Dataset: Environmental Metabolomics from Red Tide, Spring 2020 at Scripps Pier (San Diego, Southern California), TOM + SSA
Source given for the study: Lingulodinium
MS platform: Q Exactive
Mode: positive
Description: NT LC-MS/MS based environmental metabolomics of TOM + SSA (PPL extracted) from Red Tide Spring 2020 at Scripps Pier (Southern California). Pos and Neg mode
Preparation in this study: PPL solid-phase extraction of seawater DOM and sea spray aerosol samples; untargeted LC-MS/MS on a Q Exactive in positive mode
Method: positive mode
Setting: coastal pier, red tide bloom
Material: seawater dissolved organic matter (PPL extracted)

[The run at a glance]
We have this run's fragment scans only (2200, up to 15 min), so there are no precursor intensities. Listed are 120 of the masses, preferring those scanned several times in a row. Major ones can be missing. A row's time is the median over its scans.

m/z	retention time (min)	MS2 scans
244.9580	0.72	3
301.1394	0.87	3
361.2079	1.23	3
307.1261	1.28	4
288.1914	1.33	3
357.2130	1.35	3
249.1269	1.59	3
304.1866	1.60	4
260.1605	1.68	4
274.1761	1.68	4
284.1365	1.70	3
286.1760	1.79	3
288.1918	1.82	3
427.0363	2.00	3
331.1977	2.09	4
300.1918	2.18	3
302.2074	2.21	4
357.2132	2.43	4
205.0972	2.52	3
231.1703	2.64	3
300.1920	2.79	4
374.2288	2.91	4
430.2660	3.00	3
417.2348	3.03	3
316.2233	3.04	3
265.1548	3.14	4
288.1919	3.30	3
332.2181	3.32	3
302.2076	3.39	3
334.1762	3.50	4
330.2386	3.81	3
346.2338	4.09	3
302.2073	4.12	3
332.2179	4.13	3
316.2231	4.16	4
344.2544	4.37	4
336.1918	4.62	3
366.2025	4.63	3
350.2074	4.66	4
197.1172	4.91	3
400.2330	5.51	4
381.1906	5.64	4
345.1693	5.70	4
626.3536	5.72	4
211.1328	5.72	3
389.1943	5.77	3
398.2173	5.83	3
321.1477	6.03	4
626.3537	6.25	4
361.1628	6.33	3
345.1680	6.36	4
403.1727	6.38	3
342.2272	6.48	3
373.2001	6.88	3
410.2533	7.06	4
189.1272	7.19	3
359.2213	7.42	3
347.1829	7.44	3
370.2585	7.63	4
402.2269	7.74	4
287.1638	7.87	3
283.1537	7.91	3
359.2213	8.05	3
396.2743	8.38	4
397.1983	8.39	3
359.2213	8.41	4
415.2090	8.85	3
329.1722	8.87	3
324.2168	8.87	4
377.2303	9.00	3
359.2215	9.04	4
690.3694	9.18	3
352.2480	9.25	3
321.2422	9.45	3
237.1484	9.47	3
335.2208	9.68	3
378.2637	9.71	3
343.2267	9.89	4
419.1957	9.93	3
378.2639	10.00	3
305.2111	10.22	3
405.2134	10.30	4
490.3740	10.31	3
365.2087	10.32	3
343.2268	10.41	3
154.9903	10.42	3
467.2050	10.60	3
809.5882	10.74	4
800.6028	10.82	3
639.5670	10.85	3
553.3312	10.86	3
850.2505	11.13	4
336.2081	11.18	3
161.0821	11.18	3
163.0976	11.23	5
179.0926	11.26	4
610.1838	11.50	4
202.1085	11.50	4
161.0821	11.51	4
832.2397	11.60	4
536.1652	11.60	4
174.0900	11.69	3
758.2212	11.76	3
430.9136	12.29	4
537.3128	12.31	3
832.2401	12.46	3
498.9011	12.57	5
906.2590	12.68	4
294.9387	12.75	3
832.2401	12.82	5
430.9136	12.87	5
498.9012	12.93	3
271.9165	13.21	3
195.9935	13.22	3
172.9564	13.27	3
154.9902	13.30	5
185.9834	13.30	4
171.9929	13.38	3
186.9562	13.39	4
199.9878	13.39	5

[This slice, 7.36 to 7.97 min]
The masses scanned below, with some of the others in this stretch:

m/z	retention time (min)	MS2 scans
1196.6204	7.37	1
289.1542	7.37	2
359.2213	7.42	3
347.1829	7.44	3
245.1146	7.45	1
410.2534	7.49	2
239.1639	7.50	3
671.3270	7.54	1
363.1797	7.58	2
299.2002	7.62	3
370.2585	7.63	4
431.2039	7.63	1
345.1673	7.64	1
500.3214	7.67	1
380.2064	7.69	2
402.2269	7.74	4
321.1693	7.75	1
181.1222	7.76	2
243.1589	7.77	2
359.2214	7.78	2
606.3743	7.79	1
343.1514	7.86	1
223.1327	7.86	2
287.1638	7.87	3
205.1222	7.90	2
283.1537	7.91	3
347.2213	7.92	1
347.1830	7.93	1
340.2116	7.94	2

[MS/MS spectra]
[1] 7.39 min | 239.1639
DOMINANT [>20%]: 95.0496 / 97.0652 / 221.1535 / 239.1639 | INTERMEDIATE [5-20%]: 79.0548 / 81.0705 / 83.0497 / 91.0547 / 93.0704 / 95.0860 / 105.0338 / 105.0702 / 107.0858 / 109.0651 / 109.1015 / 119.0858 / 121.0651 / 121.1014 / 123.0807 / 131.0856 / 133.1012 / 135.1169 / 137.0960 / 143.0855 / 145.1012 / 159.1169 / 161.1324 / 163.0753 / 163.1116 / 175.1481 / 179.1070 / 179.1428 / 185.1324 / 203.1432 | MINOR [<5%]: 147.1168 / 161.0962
The ion is C14H23O3+. (p = 0.99).
Peaks: 239.1639 C14H23O3+ (precursor); 221.1535 C14H21O2+ (loss of H2O); 203.1432 C14H19O+ (loss of 2 H2O); 185.1324 C14H17+ (loss of 3 H2O); 179.1428 C12H19O+ (loss of C2H4O2); 179.1070 C11H15O2+ (loss of C3H8O); 175.1481 C13H19+ (loss of CH2O2 + H2O); 163.1116 C11H15O+ (loss of C3H8O2); 161.1324 C12H17+ (loss of C2H6O3); 161.0962 C11H13O+; 159.1169 C12H15+; 147.1168 C11H15+ (loss of C3H8O3); 145.1012 C11H13+; 143.0855 C11H11+; 137.0960 C9H13O+; 135.1169 C10H15+; 133.1012 C10H13+; 131.0856 C10H11+; 123.0807 C8H11O+; 121.1014 C9H13+; 121.0651 C8H9O+; 119.0858 C9H11+; 109.1015 C8H13+; 109.0651 C7H9O+; 107.0858 C8H11+; 105.0702 C8H9+; 105.0338 C7H5O+; 97.0652 C6H9O+; 95.0860 C7H11+; 95.0496 C6H7O+; 93.0704 C7H9+; 91.0547 C7H7+; 83.0497 C5H7O+; 81.0705 C6H9+; 79.0548 C6H7+

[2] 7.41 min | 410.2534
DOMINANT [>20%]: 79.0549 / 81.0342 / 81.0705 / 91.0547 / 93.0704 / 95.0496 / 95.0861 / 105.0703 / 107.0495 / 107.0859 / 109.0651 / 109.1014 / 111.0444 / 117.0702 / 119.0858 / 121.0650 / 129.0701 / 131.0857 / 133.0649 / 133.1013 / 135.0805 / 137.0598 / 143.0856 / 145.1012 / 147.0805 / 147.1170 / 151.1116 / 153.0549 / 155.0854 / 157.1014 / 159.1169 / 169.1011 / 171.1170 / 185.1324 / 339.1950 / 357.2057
Likely formula C22H32O6 ([M+NH4]+, ion C22H36NO6+). (p = 0.77).
Peaks: 357.2057 C22H29O4+ (loss of 2 H2O + NH3); 339.1950 C22H27O3+; 185.1324 C14H17+; 171.1170 C13H15+; 169.1011 C13H13+; 159.1169 C12H15+; 157.1014 C12H13+; 155.0854 C12H11+; 153.0549 C8H9O3+; 151.1116 C10H15O+; 147.1170 C11H15+; 147.0805 C10H11O+; 145.1012 C11H13+; 143.0856 C11H11+; 137.0598 C8H9O2+; 135.0805 C9H11O+; 133.1013 C10H13+; 133.0649 C9H9O+; 131.0857 C10H11+; 129.0701 C10H9+; 121.0650 C8H9O+; 119.0858 C9H11+; 117.0702 C9H9+; 111.0444 C6H7O2+; 109.1014 C8H13+; 109.0651 C7H9O+; 107.0859 C8H11+; 107.0495 C7H7O+; 105.0703 C8H9+; 95.0861 C7H11+; 95.0496 C6H7O+; 93.0704 C7H9+; 91.0547 C7H7+; 81.0705 C6H9+; 81.0342 C5H5O+; 79.0549 C6H7+

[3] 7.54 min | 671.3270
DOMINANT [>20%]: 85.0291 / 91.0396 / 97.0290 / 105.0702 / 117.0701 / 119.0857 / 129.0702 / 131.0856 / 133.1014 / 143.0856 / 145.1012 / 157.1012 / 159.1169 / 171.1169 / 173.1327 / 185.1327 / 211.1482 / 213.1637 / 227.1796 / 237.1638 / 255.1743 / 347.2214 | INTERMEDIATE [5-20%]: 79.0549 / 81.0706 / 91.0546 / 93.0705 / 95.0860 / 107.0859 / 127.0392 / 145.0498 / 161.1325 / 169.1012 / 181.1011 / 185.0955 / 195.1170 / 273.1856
Ion formula probably C33H51O14+.
Peaks: 347.2214 C21H31O4+; 273.1856 C18H25O2+; 255.1743 C18H23O+; 237.1638 C18H21+; 227.1796 C17H23+; 213.1637 C16H21+; 211.1482 C16H19+; 195.1170 C15H15+; 185.1327 C14H17+; 185.0955 C13H13O+; 181.1011 C14H13+; 173.1327 C13H17+; 171.1169 C13H15+; 169.1012 C13H13+; 161.1325 C12H17+; 159.1169 C12H15+; 157.1012 C12H13+; 145.1012 C11H13+; 145.0498 C6H9O4+; 143.0856 C11H11+; 133.1014 C10H13+; 131.0856 C10H11+; 129.0702 C10H9+; 127.0392 C6H7O3+; 119.0857 C9H11+; 117.0701 C9H9+; 107.0859 C8H11+; 105.0702 C8H9+; 97.0290 C5H5O2+; 95.0860 C7H11+; 93.0705 C7H9+; 91.0546 C7H7+; 91.0396 C3H7O3+; 85.0291 C4H5O2+; 81.0706 C6H9+; 79.0549 C6H7+

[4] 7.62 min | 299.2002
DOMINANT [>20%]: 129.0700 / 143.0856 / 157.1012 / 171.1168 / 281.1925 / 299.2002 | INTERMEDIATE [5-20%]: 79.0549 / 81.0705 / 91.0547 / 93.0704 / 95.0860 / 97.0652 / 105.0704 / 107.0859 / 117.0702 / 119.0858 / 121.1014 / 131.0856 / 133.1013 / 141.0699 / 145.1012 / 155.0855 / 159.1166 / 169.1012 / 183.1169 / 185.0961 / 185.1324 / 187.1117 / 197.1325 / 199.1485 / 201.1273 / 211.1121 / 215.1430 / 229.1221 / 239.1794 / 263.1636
The ion is C20H27O2+. (p = 1.00).
Peaks: 299.2002 C20H27O2+ (precursor); 239.1794 C18H23+ (loss of C2H4O2); 229.1221 C15H17O2+ (loss of C5H10); 215.1430 C15H19O+ (loss of C5H8O); 211.1121 C15H15O+ (loss of C5H12O); 201.1273 C14H17O+ (loss of C6H10O); 199.1485 C15H19+; 197.1325 C15H17+; 187.1117 C13H15O+; 185.1324 C14H17+; 185.0961 C13H13O+; 183.1169 C14H15+; 171.1168 C13H15+; 169.1012 C13H13+; 159.1166 C12H15+; 157.1012 C12H13+; 155.0855 C12H11+; 145.1012 C11H13+; 143.0856 C11H11+; 141.0699 C11H9+; 133.1013 C10H13+; 131.0856 C10H11+; 129.0700 C10H9+; 121.1014 C9H13+; 119.0858 C9H11+; 117.0702 C9H9+; 107.0859 C8H11+; 105.0704 C8H9+; 97.0652 C6H9O+; 95.0860 C7H11+; 93.0704 C7H9+; 91.0547 C7H7+; 81.0705 C6H9+; 79.0549 C6H7+

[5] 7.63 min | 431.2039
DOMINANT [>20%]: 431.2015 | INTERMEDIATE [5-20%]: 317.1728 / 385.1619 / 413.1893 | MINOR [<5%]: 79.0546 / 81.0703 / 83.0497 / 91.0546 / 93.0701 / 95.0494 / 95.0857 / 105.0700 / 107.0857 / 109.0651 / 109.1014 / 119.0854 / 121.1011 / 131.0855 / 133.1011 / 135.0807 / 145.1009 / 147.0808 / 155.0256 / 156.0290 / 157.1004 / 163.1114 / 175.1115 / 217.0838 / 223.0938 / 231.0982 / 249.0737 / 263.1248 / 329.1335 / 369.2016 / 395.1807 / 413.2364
Neutral losses: C2H6O to 385.1619. Fragments with one fitting formula: 156.0290 C6H6NO4+, 135.0807 C9H11O+, 133.1011 C10H13+, 131.0855 C10H11+, 121.1011 C9H13+, 119.0854 C9H11+, 109.1014 C8H13+, 109.0651 C7H9O+, 107.0857 C8H11+, 105.0700 C8H9+, 95.0857 C7H11+, 95.0494 C6H7O+, 93.0701 C7H9+, 91.0546 C7H7+, 81.0703 C6H9+, 79.0546 C6H7+. Often a marker: 91.0546 (benzyl or tropylium); isomers are possible.

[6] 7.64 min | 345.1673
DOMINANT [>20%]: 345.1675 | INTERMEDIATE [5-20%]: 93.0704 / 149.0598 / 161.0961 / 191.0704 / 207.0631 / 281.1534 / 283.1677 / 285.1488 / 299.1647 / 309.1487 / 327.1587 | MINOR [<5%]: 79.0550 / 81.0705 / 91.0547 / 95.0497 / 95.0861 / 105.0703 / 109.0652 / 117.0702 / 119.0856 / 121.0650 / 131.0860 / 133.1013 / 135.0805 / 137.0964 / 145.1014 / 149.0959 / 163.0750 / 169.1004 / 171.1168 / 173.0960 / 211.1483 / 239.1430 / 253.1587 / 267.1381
Fragments with one fitting formula: 173.0960 C12H13O+, 171.1168 C13H15+, 149.0959 C10H13O+, 145.1014 C11H13+, 137.0964 C9H13O+, 135.0805 C9H11O+, 133.1013 C10H13+, 131.0860 C10H11+, 121.0650 C8H9O+, 119.0856 C9H11+, 117.0702 C9H9+, 109.0652 C7H9O+, 105.0703 C8H9+, 95.0861 C7H11+, 95.0497 C6H7O+, 93.0704 C7H9+, 91.0547 C7H7+. Often a marker: 91.0547 (benzyl or tropylium); isomers are possible.

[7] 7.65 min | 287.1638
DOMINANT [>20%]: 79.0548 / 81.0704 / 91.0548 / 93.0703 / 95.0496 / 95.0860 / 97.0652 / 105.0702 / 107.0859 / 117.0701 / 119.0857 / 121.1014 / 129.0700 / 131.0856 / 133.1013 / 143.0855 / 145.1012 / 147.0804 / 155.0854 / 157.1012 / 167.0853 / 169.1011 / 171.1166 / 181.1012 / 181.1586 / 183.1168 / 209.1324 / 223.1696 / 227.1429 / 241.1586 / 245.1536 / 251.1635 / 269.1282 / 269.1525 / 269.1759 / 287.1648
The ion is C18H23O3+. (p = 0.99).
Peaks: 287.1648 C18H23O3+ (precursor); 245.1536 C16H21O2+ (loss of C2H2O); 241.1586 C17H21O+ (loss of CH2O2); 227.1429 C16H19O+ (loss of C2H4O2); 209.1324 C16H17+ (loss of C2H6O3); 183.1168 C14H15+; 181.1012 C14H13+; 171.1166 C13H15+; 169.1011 C13H13+; 167.0853 C13H11+; 157.1012 C12H13+; 155.0854 C12H11+; 147.0804 C10H11O+; 145.1012 C11H13+; 143.0855 C11H11+; 133.1013 C10H13+; 131.0856 C10H11+; 129.0700 C10H9+; 121.1014 C9H13+; 119.0857 C9H11+; 117.0701 C9H9+; 107.0859 C8H11+; 105.0702 C8H9+; 97.0652 C6H9O+; 95.0860 C7H11+; 95.0496 C6H7O+; 93.0703 C7H9+; 91.0548 C7H7+; 81.0704 C6H9+; 79.0548 C6H7+

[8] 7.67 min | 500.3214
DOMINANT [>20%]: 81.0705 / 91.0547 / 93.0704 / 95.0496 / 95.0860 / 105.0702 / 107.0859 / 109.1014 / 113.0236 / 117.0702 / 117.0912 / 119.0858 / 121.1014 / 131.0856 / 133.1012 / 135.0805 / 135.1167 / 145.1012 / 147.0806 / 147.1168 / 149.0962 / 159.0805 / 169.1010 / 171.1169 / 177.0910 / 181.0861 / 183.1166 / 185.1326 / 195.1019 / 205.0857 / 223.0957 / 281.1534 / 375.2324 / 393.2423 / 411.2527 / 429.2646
Ion formula probably C26H46NO8+. (p = 0.60).
Peaks: 429.2646 C26H37O5+; 411.2527 C26H35O4+; 205.0857 C12H13O3+; 195.1019 C11H15O3+; 185.1326 C14H17+; 183.1166 C14H15+; 181.0861 C10H13O3+; 177.0910 C11H13O2+; 171.1169 C13H15+; 169.1010 C13H13+; 159.0805 C11H11O+; 149.0962 C10H13O+; 147.1168 C11H15+; 147.0806 C10H11O+; 145.1012 C11H13+; 135.1167 C10H15+; 135.0805 C9H11O+; 133.1012 C10H13+; 131.0856 C10H11+; 121.1014 C9H13+; 119.0858 C9H11+; 117.0912 C6H13O2+; 117.0702 C9H9+; 113.0236 C5H5O3+; 109.1014 C8H13+; 107.0859 C8H11+; 105.0702 C8H9+; 95.0860 C7H11+; 95.0496 C6H7O+; 93.0704 C7H9+; 91.0547 C7H7+; 81.0705 C6H9+

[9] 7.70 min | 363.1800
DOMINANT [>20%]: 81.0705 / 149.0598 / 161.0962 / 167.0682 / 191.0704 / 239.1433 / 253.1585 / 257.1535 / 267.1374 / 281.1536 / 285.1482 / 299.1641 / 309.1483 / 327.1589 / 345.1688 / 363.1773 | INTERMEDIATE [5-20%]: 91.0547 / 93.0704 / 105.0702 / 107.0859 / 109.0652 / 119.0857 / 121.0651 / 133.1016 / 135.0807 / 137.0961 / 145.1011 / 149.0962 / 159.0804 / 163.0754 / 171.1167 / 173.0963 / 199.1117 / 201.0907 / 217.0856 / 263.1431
Likely formula C20H26O6 ([M+H]+, ion C20H27O6+). (p = 0.87).
Peaks: 363.1773 C20H27O6+ (precursor); 327.1589 C20H23O4+ (loss of 2 H2O); 309.1483 C20H21O3+ (loss of 3 H2O); 299.1641 C19H23O3+ (loss of CH2O2 + H2O); 285.1482 C18H21O3+ (loss of C2H6O3); 281.1536 C19H21O2+; 267.1374 C18H19O2+; 263.1431 C19H19O+; 257.1535 C17H21O2+; 253.1585 C18H21O+; 239.1433 C17H19O+; 217.0856 C13H13O3+; 201.0907 C13H13O2+; 199.1117 C14H15O+; 191.0704 C11H11O3+; 173.0963 C12H13O+; 171.1167 C13H15+; 163.0754 C10H11O2+; 161.0962 C11H13O+; 159.0804 C11H11O+; 149.0962 C10H13O+; 149.0598 C9H9O2+; 145.1011 C11H13+; 137.0961 C9H13O+; 135.0807 C9H11O+; 133.1016 C10H13+; 121.0651 C8H9O+; 119.0857 C9H11+; 109.0652 C7H9O+; 107.0859 C8H11+; 105.0702 C8H9+; 93.0704 C7H9+; 91.0547 C7H7+; 81.0705 C6H9+

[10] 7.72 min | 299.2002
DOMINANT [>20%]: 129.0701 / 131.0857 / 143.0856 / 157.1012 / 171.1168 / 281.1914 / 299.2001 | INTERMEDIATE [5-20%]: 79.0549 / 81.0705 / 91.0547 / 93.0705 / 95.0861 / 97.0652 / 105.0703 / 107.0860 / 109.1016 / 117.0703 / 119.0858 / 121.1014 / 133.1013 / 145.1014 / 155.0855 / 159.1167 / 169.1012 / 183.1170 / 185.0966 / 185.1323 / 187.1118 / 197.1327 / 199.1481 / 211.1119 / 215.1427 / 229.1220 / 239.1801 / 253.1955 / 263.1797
The ion is C20H27O2+. (p = 1.00).
Peaks: 299.2001 C20H27O2+ (precursor); 263.1797 C20H23+ (loss of 2 H2O); 253.1955 C19H25+ (loss of CH2O2); 239.1801 C18H23+ (loss of C2H4O2); 229.1220 C15H17O2+ (loss of C5H10); 215.1427 C15H19O+ (loss of C5H8O); 211.1119 C15H15O+ (loss of C5H12O); 199.1481 C15H19+; 197.1327 C15H17+; 187.1118 C13H15O+; 185.1323 C14H17+; 185.0966 C13H13O+; 183.1170 C14H15+; 171.1168 C13H15+; 169.1012 C13H13+; 159.1167 C12H15+; 157.1012 C12H13+; 155.0855 C12H11+; 145.1014 C11H13+; 143.0856 C11H11+; 133.1013 C10H13+; 131.0857 C10H11+; 129.0701 C10H9+; 121.1014 C9H13+; 119.0858 C9H11+; 117.0703 C9H9+; 109.1016 C8H13+; 107.0860 C8H11+; 105.0703 C8H9+; 97.0652 C6H9O+; 95.0861 C7H11+; 93.0705 C7H9+; 91.0547 C7H7+; 81.0705 C6H9+; 79.0549 C6H7+

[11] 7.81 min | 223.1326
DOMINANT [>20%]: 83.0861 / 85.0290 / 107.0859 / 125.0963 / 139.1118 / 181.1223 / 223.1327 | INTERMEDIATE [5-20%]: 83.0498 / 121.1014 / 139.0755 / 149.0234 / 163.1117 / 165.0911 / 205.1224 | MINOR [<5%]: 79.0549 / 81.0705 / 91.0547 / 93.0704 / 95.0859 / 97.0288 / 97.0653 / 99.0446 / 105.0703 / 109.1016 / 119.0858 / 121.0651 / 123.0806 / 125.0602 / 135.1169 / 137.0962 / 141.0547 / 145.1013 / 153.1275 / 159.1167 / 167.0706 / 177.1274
The ion is C13H19O3+. (p = 1.00).
Peaks: 223.1327 C13H19O3+ (precursor); 205.1224 C13H17O2+ (loss of H2O); 181.1223 C11H17O2+ (loss of C2H2O); 165.0911 C10H13O2+ (loss of C3H6O); 163.1117 C11H15O+ (loss of C2H4O2); 141.0547 C7H9O3+ (loss of C6H10); 139.1118 C9H15O+ (loss of C4H4O2); 139.0755 C8H11O2+ (loss of C5H8O); 125.0963 C8H13O+ (loss of C5H6O2); 121.1014 C9H13+; 107.0859 C8H11+; 97.0288 C5H5O2+; 85.0290 C4H5O2+; 83.0861 C6H11+; 83.0498 C5H7O+; 81.0705 C6H9+

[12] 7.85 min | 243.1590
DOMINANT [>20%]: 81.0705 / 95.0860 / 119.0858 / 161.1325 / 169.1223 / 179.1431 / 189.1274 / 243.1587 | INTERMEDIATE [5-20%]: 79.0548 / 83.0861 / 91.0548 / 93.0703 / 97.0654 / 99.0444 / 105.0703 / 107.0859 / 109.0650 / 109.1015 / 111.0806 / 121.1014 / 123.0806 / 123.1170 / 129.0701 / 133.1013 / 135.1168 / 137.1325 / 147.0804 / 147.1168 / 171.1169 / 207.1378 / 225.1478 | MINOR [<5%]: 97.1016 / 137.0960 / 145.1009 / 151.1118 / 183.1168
Tentatively the lipid FA 13:2;O2 (C13H22O4, [M+H]+). (p = 0.51).
Peaks: 243.1587 C13H23O4+ (precursor); 207.1378 C13H19O2+ (loss of 2 H2O); 189.1274 C13H17O+ (loss of 3 H2O); 179.1431 C12H19O+ (loss of CH2O2 + H2O); 171.1169 C13H15+; 169.1223 C10H17O2+ (loss of C3H6O2); 161.1325 C12H17+; 151.1118 C10H15O+ (loss of C3H8O3); 147.1168 C11H15+; 147.0804 C10H11O+; 145.1009 C11H13+; 137.1325 C10H17+; 137.0960 C9H13O+; 135.1168 C10H15+; 133.1013 C10H13+; 129.0701 C10H9+; 123.1170 C9H15+; 123.0806 C8H11O+; 121.1014 C9H13+; 119.0858 C9H11+; 111.0806 C7H11O+; 109.1015 C8H13+; 109.0650 C7H9O+; 107.0859 C8H11+; 105.0703 C8H9+; 99.0444 C5H7O2+; 97.1016 C7H13+; 97.0654 C6H9O+; 95.0860 C7H11+; 93.0703 C7H9+; 91.0548 C7H7+; 83.0861 C6H11+; 81.0705 C6H9+; 79.0548 C6H7+

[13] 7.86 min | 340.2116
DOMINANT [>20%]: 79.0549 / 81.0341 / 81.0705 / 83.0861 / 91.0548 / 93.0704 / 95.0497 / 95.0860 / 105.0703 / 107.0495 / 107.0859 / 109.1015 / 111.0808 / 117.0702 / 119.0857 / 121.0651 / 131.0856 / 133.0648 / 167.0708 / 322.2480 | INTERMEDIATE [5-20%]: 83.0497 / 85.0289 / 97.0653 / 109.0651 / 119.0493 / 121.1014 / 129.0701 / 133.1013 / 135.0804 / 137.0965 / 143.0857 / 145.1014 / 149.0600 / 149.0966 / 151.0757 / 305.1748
Likely formula C18H26O5 ([M+NH4]+, ion C18H30NO5+). (p = 0.97).
Peaks: 305.1748 C18H25O4+ (loss of H2O + NH3); 167.0708 C9H11O3+; 151.0757 C9H11O2+; 149.0966 C10H13O+; 149.0600 C9H9O2+; 145.1014 C11H13+; 143.0857 C11H11+; 137.0965 C9H13O+; 135.0804 C9H11O+; 133.1013 C10H13+; 133.0648 C9H9O+; 131.0856 C10H11+; 129.0701 C10H9+; 121.1014 C9H13+; 121.0651 C8H9O+; 119.0857 C9H11+; 119.0493 C8H7O+; 117.0702 C9H9+; 111.0808 C7H11O+; 109.1015 C8H13+; 109.0651 C7H9O+; 107.0859 C8H11+; 107.0495 C7H7O+; 105.0703 C8H9+; 97.0653 C6H9O+; 95.0860 C7H11+; 95.0497 C6H7O+; 93.0704 C7H9+; 91.0548 C7H7+; 85.0289 C4H5O2+; 83.0861 C6H11+; 83.0497 C5H7O+; 81.0705 C6H9+; 81.0341 C5H5O+; 79.0549 C6H7+

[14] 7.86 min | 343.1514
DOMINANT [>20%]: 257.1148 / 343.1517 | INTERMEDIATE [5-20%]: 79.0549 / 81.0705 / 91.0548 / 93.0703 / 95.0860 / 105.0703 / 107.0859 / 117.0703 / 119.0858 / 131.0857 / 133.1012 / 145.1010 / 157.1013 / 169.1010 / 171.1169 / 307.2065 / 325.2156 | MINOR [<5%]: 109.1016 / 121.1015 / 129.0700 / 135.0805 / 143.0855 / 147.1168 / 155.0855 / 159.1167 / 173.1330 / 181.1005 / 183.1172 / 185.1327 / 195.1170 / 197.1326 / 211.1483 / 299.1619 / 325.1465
Likely formula C18H24O5 ([M+Na]+, ion C18H24NaO5+). (p = 0.80).
Peaks: 343.1517 C18H24NaO5+ (precursor); 299.1619 C17H24NaO3+ (loss of CO2); 257.1148 C14H18NaO3+ (loss of C4H6O2); 211.1483 C16H19+; 197.1326 C15H17+; 195.1170 C15H15+; 185.1327 C14H17+; 183.1172 C14H15+; 181.1005 C14H13+; 173.1330 C13H17+; 171.1169 C13H15+; 169.1010 C13H13+; 159.1167 C12H15+; 157.1013 C12H13+; 155.0855 C12H11+; 147.1168 C11H15+; 145.1010 C11H13+; 143.0855 C11H11+; 135.0805 C9H11O+; 133.1012 C10H13+; 131.0857 C10H11+; 129.0700 C10H9+; 121.1015 C9H13+; 119.0858 C9H11+; 117.0703 C9H9+; 109.1016 C8H13+; 107.0859 C8H11+; 105.0703 C8H9+; 95.0860 C7H11+; 93.0703 C7H9+; 91.0548 C7H7+; 81.0705 C6H9+; 79.0549 C6H7+

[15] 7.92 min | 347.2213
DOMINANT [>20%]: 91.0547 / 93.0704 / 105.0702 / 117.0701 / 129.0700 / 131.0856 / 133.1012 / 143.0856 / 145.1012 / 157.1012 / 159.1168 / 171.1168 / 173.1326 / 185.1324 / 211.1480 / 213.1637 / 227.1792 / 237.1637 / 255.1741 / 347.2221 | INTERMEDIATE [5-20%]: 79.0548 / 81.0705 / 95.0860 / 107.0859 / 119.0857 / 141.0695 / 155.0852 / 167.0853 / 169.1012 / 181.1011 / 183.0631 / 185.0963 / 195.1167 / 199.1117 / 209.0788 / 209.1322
The ion is C21H31O4+. (p = 1.00).
Peaks: 347.2221 C21H31O4+ (precursor); 255.1741 C18H23O+ (loss of C3H8O3); 237.1637 C18H21+; 227.1792 C17H23+; 213.1637 C16H21+; 211.1480 C16H19+; 199.1117 C14H15O+; 185.1324 C14H17+; 185.0963 C13H13O+; 181.1011 C14H13+; 173.1326 C13H17+; 171.1168 C13H15+; 169.1012 C13H13+; 167.0853 C13H11+; 159.1168 C12H15+; 157.1012 C12H13+; 155.0852 C12H11+; 145.1012 C11H13+; 143.0856 C11H11+; 141.0695 C11H9+; 133.1012 C10H13+; 131.0856 C10H11+; 129.0700 C10H9+; 119.0857 C9H11+; 117.0701 C9H9+; 107.0859 C8H11+; 105.0702 C8H9+; 95.0860 C7H11+; 93.0704 C7H9+; 91.0547 C7H7+; 81.0705 C6H9+; 79.0548 C6H7+

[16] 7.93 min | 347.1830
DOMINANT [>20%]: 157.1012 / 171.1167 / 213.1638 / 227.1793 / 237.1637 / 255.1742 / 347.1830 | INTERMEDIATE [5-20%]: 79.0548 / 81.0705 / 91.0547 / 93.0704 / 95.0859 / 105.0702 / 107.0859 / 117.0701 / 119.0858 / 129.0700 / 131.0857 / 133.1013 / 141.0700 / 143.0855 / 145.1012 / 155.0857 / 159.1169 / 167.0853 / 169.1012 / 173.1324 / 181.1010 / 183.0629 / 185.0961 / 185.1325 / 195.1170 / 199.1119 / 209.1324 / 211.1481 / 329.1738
Likely formula C18H28O5 ([M+Na]+, ion C18H28NaO5+). (p = 0.80).
Peaks: 347.1830 C18H28NaO5+ (precursor); 255.1742 C18H23O+; 227.1793 C17H23+; 213.1638 C16H21+; 211.1481 C16H19+; 209.1324 C16H17+; 195.1170 C15H15+; 185.1325 C14H17+; 185.0961 C13H13O+; 183.0629 C7H12NaO4+; 181.1010 C14H13+; 173.1324 C13H17+; 171.1167 C13H15+; 169.1012 C13H13+; 167.0853 C13H11+; 159.1169 C12H15+; 157.1012 C12H13+; 155.0857 C12H11+; 145.1012 C11H13+; 143.0855 C11H11+; 141.0700 C11H9+; 133.1013 C10H13+; 131.0857 C10H11+; 129.0700 C10H9+; 119.0858 C9H11+; 117.0701 C9H9+; 107.0859 C8H11+; 105.0702 C8H9+; 95.0859 C7H11+; 93.0704 C7H9+; 91.0547 C7H7+; 81.0705 C6H9+; 79.0548 C6H7+

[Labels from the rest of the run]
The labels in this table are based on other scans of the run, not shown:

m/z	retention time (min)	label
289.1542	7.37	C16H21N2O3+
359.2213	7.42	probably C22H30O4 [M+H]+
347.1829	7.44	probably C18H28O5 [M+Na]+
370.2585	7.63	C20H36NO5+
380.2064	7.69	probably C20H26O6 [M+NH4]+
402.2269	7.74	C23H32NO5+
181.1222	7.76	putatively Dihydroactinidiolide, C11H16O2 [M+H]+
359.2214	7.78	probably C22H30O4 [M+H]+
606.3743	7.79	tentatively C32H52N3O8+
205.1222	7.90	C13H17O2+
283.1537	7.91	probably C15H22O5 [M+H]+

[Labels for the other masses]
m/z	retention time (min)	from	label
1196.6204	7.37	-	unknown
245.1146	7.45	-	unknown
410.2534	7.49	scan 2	probably C22H32O6 [M+NH4]+
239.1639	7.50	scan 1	C14H23O3+
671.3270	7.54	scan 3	tentatively C33H51O14+
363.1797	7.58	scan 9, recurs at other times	probably C20H26O6 [M+H]+ (perhaps background, or a peak's tail)
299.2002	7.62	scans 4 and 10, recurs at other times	C20H27O2+ (perhaps background, or a peak's tail)
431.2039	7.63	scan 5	unknown
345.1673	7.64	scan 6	unknown
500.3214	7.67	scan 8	tentatively C26H46NO8+
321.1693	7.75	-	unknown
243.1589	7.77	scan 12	tentatively FA 13:2;O2, C13H22O4 [M+H]+
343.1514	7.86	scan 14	probably C18H24O5 [M+Na]+
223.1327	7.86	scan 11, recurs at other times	C13H19O3+ (perhaps background, or a peak's tail)
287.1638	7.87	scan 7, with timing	probably [M+H-2H2O]+ of the molecule that gives 340.2116 (C18H26O5)
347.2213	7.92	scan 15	C21H31O4+
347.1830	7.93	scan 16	probably C18H28O5 [M+Na]+
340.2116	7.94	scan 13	probably C18H26O5 [M+NH4]+

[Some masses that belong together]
- At 7.94 min, 2 masses probably come from one molecule, C18H26O5: 340.2116 [M+NH4]+ and 287.1638 [M+H-2H2O]+.